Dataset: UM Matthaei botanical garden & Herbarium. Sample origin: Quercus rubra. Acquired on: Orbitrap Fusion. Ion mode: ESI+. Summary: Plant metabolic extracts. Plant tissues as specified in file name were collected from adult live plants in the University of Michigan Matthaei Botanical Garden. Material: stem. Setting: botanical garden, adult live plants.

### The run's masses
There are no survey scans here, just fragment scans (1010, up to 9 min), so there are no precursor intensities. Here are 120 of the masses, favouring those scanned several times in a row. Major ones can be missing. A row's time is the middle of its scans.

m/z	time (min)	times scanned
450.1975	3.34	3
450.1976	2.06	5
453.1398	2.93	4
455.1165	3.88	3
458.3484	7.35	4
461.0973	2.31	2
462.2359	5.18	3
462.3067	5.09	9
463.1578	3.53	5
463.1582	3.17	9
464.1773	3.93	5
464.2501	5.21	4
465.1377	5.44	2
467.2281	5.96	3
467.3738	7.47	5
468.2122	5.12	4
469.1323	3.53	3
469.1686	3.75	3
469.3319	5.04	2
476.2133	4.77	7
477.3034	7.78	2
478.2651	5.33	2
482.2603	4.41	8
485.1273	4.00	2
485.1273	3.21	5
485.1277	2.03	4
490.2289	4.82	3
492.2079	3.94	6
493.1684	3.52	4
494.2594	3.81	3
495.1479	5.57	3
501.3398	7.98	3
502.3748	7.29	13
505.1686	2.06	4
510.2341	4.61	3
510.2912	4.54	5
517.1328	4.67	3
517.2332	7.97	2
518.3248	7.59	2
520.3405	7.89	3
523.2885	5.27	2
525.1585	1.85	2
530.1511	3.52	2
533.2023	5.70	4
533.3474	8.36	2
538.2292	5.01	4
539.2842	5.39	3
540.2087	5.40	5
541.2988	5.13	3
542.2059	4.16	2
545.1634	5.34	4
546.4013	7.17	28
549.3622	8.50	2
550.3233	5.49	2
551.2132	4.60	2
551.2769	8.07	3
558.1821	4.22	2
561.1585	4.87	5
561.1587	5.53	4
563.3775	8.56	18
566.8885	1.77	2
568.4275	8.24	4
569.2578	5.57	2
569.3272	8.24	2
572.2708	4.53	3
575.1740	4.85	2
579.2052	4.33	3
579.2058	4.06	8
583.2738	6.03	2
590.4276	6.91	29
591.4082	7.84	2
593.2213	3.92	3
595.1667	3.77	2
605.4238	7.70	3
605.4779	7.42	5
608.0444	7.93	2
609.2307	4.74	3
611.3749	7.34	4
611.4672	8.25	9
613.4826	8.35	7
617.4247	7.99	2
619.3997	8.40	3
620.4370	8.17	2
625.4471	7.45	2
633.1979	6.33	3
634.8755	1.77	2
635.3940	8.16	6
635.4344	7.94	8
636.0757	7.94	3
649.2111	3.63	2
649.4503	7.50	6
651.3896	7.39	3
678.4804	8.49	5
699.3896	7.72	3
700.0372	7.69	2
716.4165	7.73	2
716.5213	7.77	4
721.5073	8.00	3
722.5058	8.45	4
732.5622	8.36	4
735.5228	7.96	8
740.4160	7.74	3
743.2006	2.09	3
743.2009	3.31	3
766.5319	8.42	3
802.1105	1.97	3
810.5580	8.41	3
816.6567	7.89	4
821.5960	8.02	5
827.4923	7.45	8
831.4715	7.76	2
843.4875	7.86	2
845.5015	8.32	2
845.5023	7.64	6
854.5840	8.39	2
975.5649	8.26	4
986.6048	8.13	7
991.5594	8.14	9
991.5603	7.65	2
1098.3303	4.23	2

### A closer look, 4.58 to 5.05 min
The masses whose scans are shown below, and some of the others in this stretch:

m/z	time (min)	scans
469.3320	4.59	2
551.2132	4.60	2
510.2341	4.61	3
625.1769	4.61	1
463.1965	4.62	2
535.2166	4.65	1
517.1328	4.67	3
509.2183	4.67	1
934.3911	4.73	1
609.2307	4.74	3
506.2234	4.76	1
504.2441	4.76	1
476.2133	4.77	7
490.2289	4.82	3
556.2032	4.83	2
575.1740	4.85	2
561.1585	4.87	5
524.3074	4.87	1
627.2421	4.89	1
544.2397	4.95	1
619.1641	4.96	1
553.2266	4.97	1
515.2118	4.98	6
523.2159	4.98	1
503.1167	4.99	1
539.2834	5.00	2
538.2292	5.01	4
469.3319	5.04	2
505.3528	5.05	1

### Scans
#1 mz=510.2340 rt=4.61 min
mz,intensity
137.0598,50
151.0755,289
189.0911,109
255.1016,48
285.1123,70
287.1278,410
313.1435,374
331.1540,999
[M+NH4]+ of C25H32O10; a weak lead is COc1cc(C2Oc3c(OC)cc(CCCO)cc3C2COC2OCC(O)C(O)C2O)ccc1O or something close to it. Class: 2-arylbenzofuran flavonoids.
Possible structures for C25H32O10 [M+NH4]+ (probability): COc1cc(C2Oc3c(OC)cc(CCCO)cc3C2COC2OCC(O)C(O)C2O)ccc1O 0.09; COc1cc(C2Oc3c(OC)cc(CCCO)cc3C2COC2OC(CO)C(O)C2O)ccc1O 0.03; other 0.88
Peak assignments: 331.1540 C19H23O5+; 313.1435 C19H21O4+; 287.1278 C17H19O4+; 285.1123 C17H17O4+; 255.1016 C16H15O3+; 189.0911 C12H13O2+; 151.0755 C9H11O2+; 137.0598 C8H9O2+

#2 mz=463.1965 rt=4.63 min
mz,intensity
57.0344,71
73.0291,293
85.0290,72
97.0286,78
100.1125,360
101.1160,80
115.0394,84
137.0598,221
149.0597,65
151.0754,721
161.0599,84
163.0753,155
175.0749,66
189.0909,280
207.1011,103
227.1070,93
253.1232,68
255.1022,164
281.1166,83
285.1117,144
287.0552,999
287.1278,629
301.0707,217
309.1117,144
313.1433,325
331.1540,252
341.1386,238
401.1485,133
Best ion formula, uncertain: C24H31O9+.
Peak assignments: 341.1386 C20H21O5+; 331.1540 C19H23O5+; 313.1433 C19H21O4+; 301.0707 C16H13O6+; 287.1278 C17H19O4+; 287.0552 C15H11O6+; 285.1117 C17H17O4+; 281.1166 C18H17O3+; 255.1022 C16H15O3+; 253.1232 C17H17O2+; 227.1070 C15H15O2+; 207.1011 C12H15O3+; 189.0909 C12H13O2+; 175.0749 C11H11O2+; 163.0753 C10H11O2+; 161.0599 C10H9O2+; 151.0754 C9H11O2+; 149.0597 C9H9O2+; 137.0598 C8H9O2+; 115.0394 C5H7O3+; 97.0286 C5H5O2+; 85.0290 C4H5O2+; 73.0291 C3H5O2+; 57.0344 C3H5O+

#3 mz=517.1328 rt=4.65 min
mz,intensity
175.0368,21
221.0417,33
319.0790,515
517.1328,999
Best ion formula, uncertain: C25H25O12+. A better scan would help confirm this.

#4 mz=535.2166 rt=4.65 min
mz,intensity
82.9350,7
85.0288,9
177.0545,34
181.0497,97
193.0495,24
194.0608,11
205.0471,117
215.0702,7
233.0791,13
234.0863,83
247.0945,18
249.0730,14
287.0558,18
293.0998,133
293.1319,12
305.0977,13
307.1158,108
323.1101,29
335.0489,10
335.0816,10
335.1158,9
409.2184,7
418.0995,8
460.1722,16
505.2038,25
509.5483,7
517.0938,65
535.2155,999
Tentatively COc1cc(C(O)C(CO)Oc2c(OC)cc(CCCO)cc2OC)cc(OC)c1OC(CO)CO (C25H36O11, [M+Na]+).
Possible structures for C25H36O11 [M+Na]+ (probability): COc1cc(C(O)C(CO)Oc2c(OC)cc(CCCO)cc2OC)cc(OC)c1OC(CO)CO 0.68; other 0.32
Peak assignments: 535.2155 C25H36NaO11+ precursor; 505.2038 C24H34NaO10+; 323.1101 C14H20NaO7+; 307.1158 C14H20NaO6+; 293.0998 C13H18NaO6+; 287.0558 C15H11O6+; 249.0730 C11H14NaO5+; 247.0945 C12H16NaO4+; 234.0863 C11H15NaO4+•; 233.0791 C11H14NaO4+; 215.0702 C13H11O3+; 205.0471 C9H10NaO4+; 193.0495 C10H9O4+; 181.0497 C9H9O4+; 177.0545 C10H9O3+; 85.0288 C4H5O2+

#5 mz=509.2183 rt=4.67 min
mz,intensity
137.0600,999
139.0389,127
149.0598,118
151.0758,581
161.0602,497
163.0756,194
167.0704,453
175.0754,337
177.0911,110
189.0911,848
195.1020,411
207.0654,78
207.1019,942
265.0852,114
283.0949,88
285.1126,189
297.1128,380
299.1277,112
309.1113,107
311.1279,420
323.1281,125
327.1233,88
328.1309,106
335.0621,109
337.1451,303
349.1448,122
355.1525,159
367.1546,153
C29H33O8+; most likely C29H32O8 as [M+H]+. No structure assigned.
Peak assignments: 367.1546 C22H23O5+; 349.1448 C22H21O4+; 337.1451 C21H21O4+; 328.1309 C19H20O5+•; 327.1233 C19H19O5+; 323.1281 C20H19O4+; 311.1279 C19H19O4+; 309.1113 C19H17O4+; 299.1277 C18H19O4+; 297.1128 C18H17O4+; 285.1126 C17H17O4+; 265.0852 C17H13O3+; 207.1019 C12H15O3+; 207.0654 C11H11O4+; 195.1020 C11H15O3+; 189.0911 C12H13O2+; 177.0911 C11H13O2+; 175.0754 C11H11O2+; 167.0704 C9H11O3+; 163.0756 C10H11O2+; 161.0602 C10H9O2+; 151.0758 C9H11O2+; 149.0598 C9H9O2+; 139.0389 C7H7O3+; 137.0600 C8H9O2+

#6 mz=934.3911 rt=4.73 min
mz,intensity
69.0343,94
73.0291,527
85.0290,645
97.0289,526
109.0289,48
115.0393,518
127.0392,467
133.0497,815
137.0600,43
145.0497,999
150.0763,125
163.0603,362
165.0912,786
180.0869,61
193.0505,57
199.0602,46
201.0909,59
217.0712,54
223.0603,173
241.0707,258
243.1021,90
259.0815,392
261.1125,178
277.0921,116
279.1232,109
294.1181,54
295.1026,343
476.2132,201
Best ion formula, uncertain: C42H64NO22+.
Peak assignments: 476.2132 C21H34NO11+; 295.1026 C11H19O9+; 294.1181 C11H20NO8+; 279.1232 C15H19O5+; 277.0921 C11H17O8+; 261.1125 C15H17O4+; 259.0815 C11H15O7+; 243.1021 C15H15O3+; 241.0707 C11H13O6+; 223.0603 C11H11O5+; 217.0712 C9H13O6+; 201.0909 C13H13O2+; 199.0602 C9H11O5+; 193.0505 C10H9O4+; 180.0869 C6H14NO5+; 165.0912 C10H13O2+; 163.0603 C6H11O5+; 150.0763 C5H12NO4+; 145.0497 C6H9O4+; 137.0600 C8H9O2+; 133.0497 C5H9O4+; 127.0392 C6H7O3+; 115.0393 C5H7O3+; 109.0289 C6H5O2+; 97.0289 C5H5O2+; 85.0290 C4H5O2+; 73.0291 C3H5O2+; 69.0343 C4H5O+

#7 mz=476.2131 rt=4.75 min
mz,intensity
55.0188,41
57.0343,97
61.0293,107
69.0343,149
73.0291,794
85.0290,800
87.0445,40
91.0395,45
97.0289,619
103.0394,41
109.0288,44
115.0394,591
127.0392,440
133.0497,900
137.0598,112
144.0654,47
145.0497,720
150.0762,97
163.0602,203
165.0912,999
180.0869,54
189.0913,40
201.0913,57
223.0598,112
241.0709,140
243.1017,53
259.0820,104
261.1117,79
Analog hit: Phenylethyl primeveroside | OC1COC(OCC2OC(OCCc3ccccc3)C(O)C(O)C2O)C(O)C1O | [M+NH4]+ | delta +42.0106 | +C2H2O. Formula C21H30O11, [M+NH4]+. Treat the relationship as a lead only.
Peak assignments: 261.1117 C15H17O4+; 259.0820 C11H15O7+; 243.1017 C15H15O3+; 241.0709 C11H13O6+; 223.0598 C11H11O5+; 201.0913 C13H13O2+; 189.0913 C12H13O2+; 180.0869 C6H14NO5+; 165.0912 C10H13O2+; 163.0602 C6H11O5+; 150.0762 C5H12NO4+; 145.0497 C6H9O4+; 133.0497 C5H9O4+; 127.0392 C6H7O3+; 115.0394 C5H7O3+; 109.0288 C6H5O2+; 103.0394 C4H7O3+; 97.0289 C5H5O2+; 91.0395 C3H7O3+; 87.0445 C4H7O2+; 85.0290 C4H5O2+; 73.0291 C3H5O2+; 69.0343 C4H5O+; 61.0293 C2H5O2+; 57.0343 C3H5O+; 55.0188 C3H3O+

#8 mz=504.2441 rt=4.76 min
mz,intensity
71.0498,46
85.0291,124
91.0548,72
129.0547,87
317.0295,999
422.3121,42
Composition C23H38NO11+; not identified further. A better scan would help confirm this. Some main peaks are unassigned, so the spectrum may be mixed.

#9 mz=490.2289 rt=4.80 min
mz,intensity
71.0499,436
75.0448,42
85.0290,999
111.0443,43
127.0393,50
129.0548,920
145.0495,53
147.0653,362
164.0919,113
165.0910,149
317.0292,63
[M+NH4]+ of C22H32O11; a weak lead is Eugenol rutinoside, C=CCc1ccc(OC2OC(COC3OC(C)C(O)C(O)C3O)C(O)C(O)C2O)c(OC)c1 or something close to it.
Possible structures for C22H32O11 [M+NH4]+ (probability): Eugenol rutinoside, C=CCc1ccc(OC2OC(COC3OC(C)C(O)C(O)C3O)C(O)C(O)C2O)c(OC)c1 0.35; other 0.65
Peak assignments: 165.0910 C10H13O2+; 164.0919 C6H14NO4+; 147.0653 C6H11O4+; 145.0495 C6H9O4+; 129.0548 C6H9O3+; 127.0393 C6H7O3+; 111.0443 C6H7O2+; 85.0290 C4H5O2+; 75.0448 C3H7O2+; 71.0499 C4H7O+

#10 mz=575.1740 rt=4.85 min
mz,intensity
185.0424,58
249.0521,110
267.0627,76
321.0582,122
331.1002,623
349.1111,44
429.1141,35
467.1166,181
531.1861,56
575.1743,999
[M+Na]+ of C26H32O13: benzyl 2-neohesperidosyloxy-6-hydroxybenzoate, CC1OC(OC2C(Oc3cccc(O)c3C(=O)OCc3ccccc3)OC(CO)C(O)C2O)C(O)C(O)C1O, or an isomer much like it.
Possible structures for C26H32O13 [M+Na]+ (probability): benzyl 2-neohesperidosyloxy-6-hydroxybenzoate, CC1OC(OC2C(Oc3cccc(O)c3C(=O)OCc3ccccc3)OC(CO)C(O)C2O)C(O)C(O)C1O 0.50; CC1OC(OC2C(O)C(CO)OC(Oc3cccc(O)c3C(=O)OCc3ccccc3)C2O)C(O)C(O)C1O 0.03; other 0.47
Peak assignments: 575.1743 C26H32NaO13+ precursor; 531.1861 C25H32NaO11+; 467.1166 C19H24NaO12+; 429.1141 C20H22NaO9+; 349.1111 C12H22NaO10+; 331.1002 C12H20NaO9+; 321.0582 C13H14NaO8+; 267.0627 C14H12NaO4+; 249.0521 C14H10NaO3+; 185.0424 C6H10NaO5+

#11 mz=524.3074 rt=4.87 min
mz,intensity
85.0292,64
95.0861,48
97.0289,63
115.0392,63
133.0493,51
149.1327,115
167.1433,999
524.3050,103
C24H46NO11+; most likely C24H42O11 as [M+NH4]+. No structure assigned. A better scan would help confirm this.
Peak assignments: 524.3050 C24H46NO11+ precursor; 167.1433 C11H19O+; 149.1327 C11H17+; 133.0493 C5H9O4+; 115.0392 C5H7O3+; 97.0289 C5H5O2+; 95.0861 C7H11+; 85.0292 C4H5O2+

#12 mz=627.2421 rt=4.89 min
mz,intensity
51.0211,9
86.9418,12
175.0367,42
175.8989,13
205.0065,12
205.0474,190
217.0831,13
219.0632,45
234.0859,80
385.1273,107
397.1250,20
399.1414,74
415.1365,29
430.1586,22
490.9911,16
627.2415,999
[M+Na]+ of C31H40O12; a weak lead is COc1cc(C(O)C(CO)Oc2ccc(C(O)C(CO)Oc3c(OC)cc(CCCO)cc3OC)cc2OC)ccc1O or something close to it.
Possible structures for C31H40O12 [M+Na]+ (probability): COc1cc(C(O)C(CO)Oc2ccc(C(O)C(CO)Oc3c(OC)cc(CCCO)cc3OC)cc2OC)ccc1O 0.41; other 0.59
Peak assignments: 627.2415 C31H40NaO12+ precursor; 430.1586 C21H27NaO8+•; 415.1365 C20H24NaO8+; 399.1414 C20H24NaO7+; 397.1250 C20H22NaO7+; 234.0859 C11H15NaO4+•; 219.0632 C10H12NaO4+; 217.0831 C11H14NaO3+; 205.0474 C9H10NaO4+; 175.0367 C8H8NaO3+

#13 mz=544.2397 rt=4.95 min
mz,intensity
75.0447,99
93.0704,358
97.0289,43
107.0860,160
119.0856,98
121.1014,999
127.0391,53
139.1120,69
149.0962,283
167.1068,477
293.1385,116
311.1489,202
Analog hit: Eucalmaidin B | CC(C)(O)C1CC=C(C(=O)OCC2OC(Oc3c(O)cc(C(=O)O)cc3O)C(O)C(O)C2O)CC1 | [M+NH4]+ | delta +28.0313 | +C2H4. Likely C25H34O12, observed as [M+NH4]+. The link is tentative.
Peak assignments: 311.1489 C16H23O6+; 293.1385 C16H21O5+; 167.1068 C10H15O2+; 149.0962 C10H13O+; 139.1120 C9H15O+; 127.0391 C6H7O3+; 121.1014 C9H13+; 119.0856 C9H11+; 107.0860 C8H11+; 97.0289 C5H5O2+; 93.0704 C7H9+

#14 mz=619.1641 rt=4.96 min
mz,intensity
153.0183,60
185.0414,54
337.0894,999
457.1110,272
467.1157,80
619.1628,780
Best ion formula, uncertain: C27H32NaO15+.
Peak assignments: 619.1628 C27H32NaO15+ precursor; 467.1157 C19H24NaO12+; 457.1110 C21H22NaO10+; 337.0894 C14H18NaO8+; 185.0414 C6H10NaO5+; 153.0183 C7H5O4+

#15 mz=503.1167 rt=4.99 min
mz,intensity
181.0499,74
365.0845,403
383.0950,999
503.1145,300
C22H24NaO12+; most likely C22H24O12 as [M+Na]+. No structure assigned.
Possible structures for C22H24O12 [M+Na]+ (probability): COc1cc(C(=O)OCC2OC(Oc3ccccc3C(=O)O)C(O)C(O)C2O)cc(OC)c1O (in silico) 0.15; other 0.85
Peak assignments: 503.1145 C22H24NaO12+ precursor; 383.0950 C15H20NaO10+; 365.0845 C15H18NaO9+; 181.0499 C9H9O4+

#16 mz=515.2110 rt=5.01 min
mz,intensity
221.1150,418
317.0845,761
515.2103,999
Best ion formula, uncertain: C22H36NaO12+.
Peak assignments: 515.2103 C22H36NaO12+ precursor; 317.0845 C11H18NaO9+; 221.1150 C11H18NaO3+

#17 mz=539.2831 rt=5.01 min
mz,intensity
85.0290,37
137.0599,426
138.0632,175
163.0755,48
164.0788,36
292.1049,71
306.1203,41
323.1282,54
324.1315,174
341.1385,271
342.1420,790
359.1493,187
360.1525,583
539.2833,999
Composition C26H44NaO10+; not identified further. A better scan would help confirm this.

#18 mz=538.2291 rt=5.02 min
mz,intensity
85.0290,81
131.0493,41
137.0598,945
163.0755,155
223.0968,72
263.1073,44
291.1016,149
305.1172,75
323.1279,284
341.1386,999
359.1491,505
[M+NH4]+ of C26H32O11; a weak lead is Matairesinoside, COc1cc(CC2COC(=O)C2Cc2ccc(OC3OC(CO)C(O)C(O)C3O)c(OC)c2)ccc1O or something close to it. Class: Lignan glycosides.
Peak assignments: 359.1491 C20H23O6+; 341.1386 C20H21O5+; 291.1016 C19H15O3+; 263.1073 C18H15O2+; 223.0968 C12H15O4+; 163.0755 C10H11O2+; 137.0598 C8H9O2+; 131.0493 C9H7O+; 85.0290 C4H5O2+

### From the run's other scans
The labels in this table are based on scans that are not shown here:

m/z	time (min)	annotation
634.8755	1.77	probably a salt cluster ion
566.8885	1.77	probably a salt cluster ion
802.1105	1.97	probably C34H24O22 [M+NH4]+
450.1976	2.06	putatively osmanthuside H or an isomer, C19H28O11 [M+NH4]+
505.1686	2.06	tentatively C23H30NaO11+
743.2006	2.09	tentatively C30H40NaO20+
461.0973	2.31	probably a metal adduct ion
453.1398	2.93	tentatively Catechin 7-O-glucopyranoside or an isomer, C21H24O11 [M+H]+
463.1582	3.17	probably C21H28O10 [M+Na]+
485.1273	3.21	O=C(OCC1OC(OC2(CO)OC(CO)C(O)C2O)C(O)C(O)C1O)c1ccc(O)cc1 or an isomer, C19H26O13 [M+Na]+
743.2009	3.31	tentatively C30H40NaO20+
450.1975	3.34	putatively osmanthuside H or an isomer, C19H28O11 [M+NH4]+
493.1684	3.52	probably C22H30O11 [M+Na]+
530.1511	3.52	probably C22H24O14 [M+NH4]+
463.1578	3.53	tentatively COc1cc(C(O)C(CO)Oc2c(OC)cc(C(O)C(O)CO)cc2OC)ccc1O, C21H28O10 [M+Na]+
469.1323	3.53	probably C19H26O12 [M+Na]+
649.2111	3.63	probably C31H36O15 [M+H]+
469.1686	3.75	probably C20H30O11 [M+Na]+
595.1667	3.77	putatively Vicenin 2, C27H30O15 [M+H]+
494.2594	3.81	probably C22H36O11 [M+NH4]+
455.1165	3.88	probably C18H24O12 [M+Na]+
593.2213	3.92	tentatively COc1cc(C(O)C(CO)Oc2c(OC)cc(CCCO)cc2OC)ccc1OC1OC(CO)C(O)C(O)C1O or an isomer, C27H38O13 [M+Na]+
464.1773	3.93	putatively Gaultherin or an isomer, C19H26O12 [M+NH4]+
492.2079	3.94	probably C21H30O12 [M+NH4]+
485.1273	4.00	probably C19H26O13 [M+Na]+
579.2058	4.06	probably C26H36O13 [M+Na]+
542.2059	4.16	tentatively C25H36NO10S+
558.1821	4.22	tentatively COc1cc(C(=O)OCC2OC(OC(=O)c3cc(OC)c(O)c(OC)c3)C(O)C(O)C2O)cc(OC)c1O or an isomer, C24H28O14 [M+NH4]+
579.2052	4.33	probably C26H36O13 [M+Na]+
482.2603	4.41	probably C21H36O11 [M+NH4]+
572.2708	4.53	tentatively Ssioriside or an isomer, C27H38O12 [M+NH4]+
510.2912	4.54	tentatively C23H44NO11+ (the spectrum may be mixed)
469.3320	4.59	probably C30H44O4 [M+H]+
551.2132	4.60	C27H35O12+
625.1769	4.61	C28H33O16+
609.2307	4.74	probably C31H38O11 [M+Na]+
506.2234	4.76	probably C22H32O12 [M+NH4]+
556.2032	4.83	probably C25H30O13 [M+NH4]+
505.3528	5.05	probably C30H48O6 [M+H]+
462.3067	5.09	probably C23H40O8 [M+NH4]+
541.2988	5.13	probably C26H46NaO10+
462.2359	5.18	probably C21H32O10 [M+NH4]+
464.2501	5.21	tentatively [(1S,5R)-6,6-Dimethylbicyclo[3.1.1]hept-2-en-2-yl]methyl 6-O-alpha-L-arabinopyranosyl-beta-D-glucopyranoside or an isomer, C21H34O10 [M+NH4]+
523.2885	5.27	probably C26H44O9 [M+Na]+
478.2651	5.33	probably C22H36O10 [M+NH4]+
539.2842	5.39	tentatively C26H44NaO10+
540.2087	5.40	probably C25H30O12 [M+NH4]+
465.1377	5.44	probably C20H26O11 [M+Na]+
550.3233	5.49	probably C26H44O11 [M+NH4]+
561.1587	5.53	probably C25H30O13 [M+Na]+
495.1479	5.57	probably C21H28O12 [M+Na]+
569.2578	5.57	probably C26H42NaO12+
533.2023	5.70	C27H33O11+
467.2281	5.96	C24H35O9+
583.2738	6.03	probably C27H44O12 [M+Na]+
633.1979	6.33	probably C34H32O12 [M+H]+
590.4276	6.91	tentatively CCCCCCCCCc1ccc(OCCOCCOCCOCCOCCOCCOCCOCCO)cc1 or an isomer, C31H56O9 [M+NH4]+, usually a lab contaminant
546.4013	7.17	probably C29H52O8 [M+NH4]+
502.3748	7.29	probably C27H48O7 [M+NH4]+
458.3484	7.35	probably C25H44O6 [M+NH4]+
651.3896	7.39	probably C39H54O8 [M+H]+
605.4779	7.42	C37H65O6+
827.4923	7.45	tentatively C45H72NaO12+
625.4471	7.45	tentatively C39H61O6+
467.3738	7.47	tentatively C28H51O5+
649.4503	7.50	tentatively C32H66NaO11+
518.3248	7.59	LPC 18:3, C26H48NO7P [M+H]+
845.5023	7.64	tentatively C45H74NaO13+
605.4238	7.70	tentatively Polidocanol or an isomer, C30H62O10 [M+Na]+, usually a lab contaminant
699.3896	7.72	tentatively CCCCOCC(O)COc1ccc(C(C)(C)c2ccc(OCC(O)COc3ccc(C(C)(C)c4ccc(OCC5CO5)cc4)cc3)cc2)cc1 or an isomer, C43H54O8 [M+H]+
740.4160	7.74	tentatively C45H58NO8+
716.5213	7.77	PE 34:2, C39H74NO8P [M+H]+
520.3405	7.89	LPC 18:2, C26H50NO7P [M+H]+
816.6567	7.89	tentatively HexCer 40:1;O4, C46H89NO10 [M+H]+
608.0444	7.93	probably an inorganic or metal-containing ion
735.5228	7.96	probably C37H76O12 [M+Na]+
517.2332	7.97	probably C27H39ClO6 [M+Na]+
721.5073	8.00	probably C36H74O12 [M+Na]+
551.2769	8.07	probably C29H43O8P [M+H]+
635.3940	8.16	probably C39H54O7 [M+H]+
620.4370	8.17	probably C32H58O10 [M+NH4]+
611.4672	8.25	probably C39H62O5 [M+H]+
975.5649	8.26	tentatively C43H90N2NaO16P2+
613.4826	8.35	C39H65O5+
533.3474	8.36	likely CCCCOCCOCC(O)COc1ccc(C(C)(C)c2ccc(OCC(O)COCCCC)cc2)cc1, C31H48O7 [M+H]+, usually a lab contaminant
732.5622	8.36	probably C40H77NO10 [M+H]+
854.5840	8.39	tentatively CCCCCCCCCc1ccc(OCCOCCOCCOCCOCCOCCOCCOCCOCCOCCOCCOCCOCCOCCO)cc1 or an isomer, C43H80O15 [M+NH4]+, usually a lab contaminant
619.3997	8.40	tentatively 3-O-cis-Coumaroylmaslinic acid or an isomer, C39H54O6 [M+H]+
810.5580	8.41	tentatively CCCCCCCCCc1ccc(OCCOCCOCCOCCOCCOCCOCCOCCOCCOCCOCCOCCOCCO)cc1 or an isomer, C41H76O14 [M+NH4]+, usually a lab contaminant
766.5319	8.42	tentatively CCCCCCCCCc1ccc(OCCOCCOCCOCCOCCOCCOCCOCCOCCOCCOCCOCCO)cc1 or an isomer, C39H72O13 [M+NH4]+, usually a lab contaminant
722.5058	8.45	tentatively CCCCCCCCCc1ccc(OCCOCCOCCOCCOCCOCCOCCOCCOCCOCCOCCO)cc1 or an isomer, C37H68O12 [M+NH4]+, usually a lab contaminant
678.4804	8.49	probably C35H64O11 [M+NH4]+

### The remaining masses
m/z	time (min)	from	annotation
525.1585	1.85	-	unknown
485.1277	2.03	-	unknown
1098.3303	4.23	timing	probably [2M+NH4]+ of the molecule that gives 558.1821 (C24H28O14)
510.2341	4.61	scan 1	tentatively COc1cc(C2Oc3c(OC)cc(CCCO)cc3C2COC2OCC(O)C(O)C2O)ccc1O or an isomer, C25H32O10 [M+NH4]+
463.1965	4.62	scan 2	tentatively C24H31O9+
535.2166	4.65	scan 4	tentatively COc1cc(C(O)C(CO)Oc2c(OC)cc(CCCO)cc2OC)cc(OC)c1OC(CO)CO, C25H36O11 [M+Na]+
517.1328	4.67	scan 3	tentatively C25H25O12+
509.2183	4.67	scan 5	probably C29H32O8 [M+H]+
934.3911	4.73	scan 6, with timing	probably [2M+NH4]+ of the molecule that gives 476.2133 (C21H30O11)
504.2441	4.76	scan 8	probably C23H38NO11+ (the spectrum may be mixed)
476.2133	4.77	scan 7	probably C21H30O11 [M+NH4]+
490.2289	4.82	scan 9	tentatively Eugenol rutinoside or an isomer, C22H32O11 [M+NH4]+
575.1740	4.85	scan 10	benzyl 2-neohesperidosyloxy-6-hydroxybenzoate or an isomer, C26H32O13 [M+Na]+
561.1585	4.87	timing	probably [M+Na]+ of the molecule that gives 556.2032 (C25H30O13)
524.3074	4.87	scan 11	probably C24H42O11 [M+NH4]+
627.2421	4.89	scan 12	tentatively COc1cc(C(O)C(CO)Oc2ccc(C(O)C(CO)Oc3c(OC)cc(CCCO)cc3OC)cc2OC)ccc1O or an isomer, C31H40O12 [M+Na]+
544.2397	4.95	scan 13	probably C25H34O12 [M+NH4]+
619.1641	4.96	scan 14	tentatively C27H32NaO15+
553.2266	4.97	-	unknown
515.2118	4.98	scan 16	tentatively C22H36NaO12+
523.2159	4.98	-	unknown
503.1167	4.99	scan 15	probably C22H24O12 [M+Na]+
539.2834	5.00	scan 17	probably C26H44NaO10+
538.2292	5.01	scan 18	tentatively Matairesinoside or an isomer, C26H32O11 [M+NH4]+
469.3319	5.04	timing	probably [M+H-2H2O]+ of the molecule that gives 505.3528 (C30H48O6)
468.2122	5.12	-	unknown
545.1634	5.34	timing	probably [M+Na]+ of the molecule that gives 540.2087 (C25H30O12)
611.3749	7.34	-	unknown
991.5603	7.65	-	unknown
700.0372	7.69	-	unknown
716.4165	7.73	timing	probably [M+NH4]+ of the molecule that gives 699.3896 (C43H54O8)
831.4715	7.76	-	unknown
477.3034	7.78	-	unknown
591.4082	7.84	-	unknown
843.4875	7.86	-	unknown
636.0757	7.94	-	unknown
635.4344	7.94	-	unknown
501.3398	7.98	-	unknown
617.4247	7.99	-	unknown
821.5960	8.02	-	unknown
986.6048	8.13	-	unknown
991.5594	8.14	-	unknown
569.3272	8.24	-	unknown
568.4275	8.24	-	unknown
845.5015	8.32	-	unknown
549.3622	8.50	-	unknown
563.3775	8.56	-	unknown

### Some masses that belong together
- At 4.22 min, 2 masses probably come from one molecule, tentatively COc1cc(C(=O)OCC2OC(OC(=O)c3cc(OC)c(O)c(OC)c3)C(O)C(O)C2O)cc(OC)c1O or an isomer (C24H28O14): 558.1821 [M+NH4]+ and 1098.3303 [2M+NH4]+.
- At 4.77 min, 2 masses probably come from one molecule, C21H30O11: 476.2133 [M+NH4]+ and 934.3911 [2M+NH4]+.
- At 4.83 min, 2 masses probably come from one molecule, C25H30O13: 556.2032 [M+NH4]+ and 561.1585 [M+Na]+.
- At 5.05 min, 2 masses probably come from one molecule, C30H48O6: 505.3528 [M+H]+ and 469.3319 [M+H-2H2O]+.
- At 5.40 min, 2 masses probably come from one molecule, C25H30O12: 540.2087 [M+NH4]+ and 545.1634 [M+Na]+.
- At 7.72 min, 2 masses probably come from one molecule, tentatively CCCCOCC(O)COc1ccc(C(C)(C)c2ccc(OCC(O)COc3ccc(C(C)(C)c4ccc(OCC5CO5)cc4)cc3)cc2)cc1 or an isomer (C43H54O8): 699.3896 [M+H]+ and 716.4165 [M+NH4]+.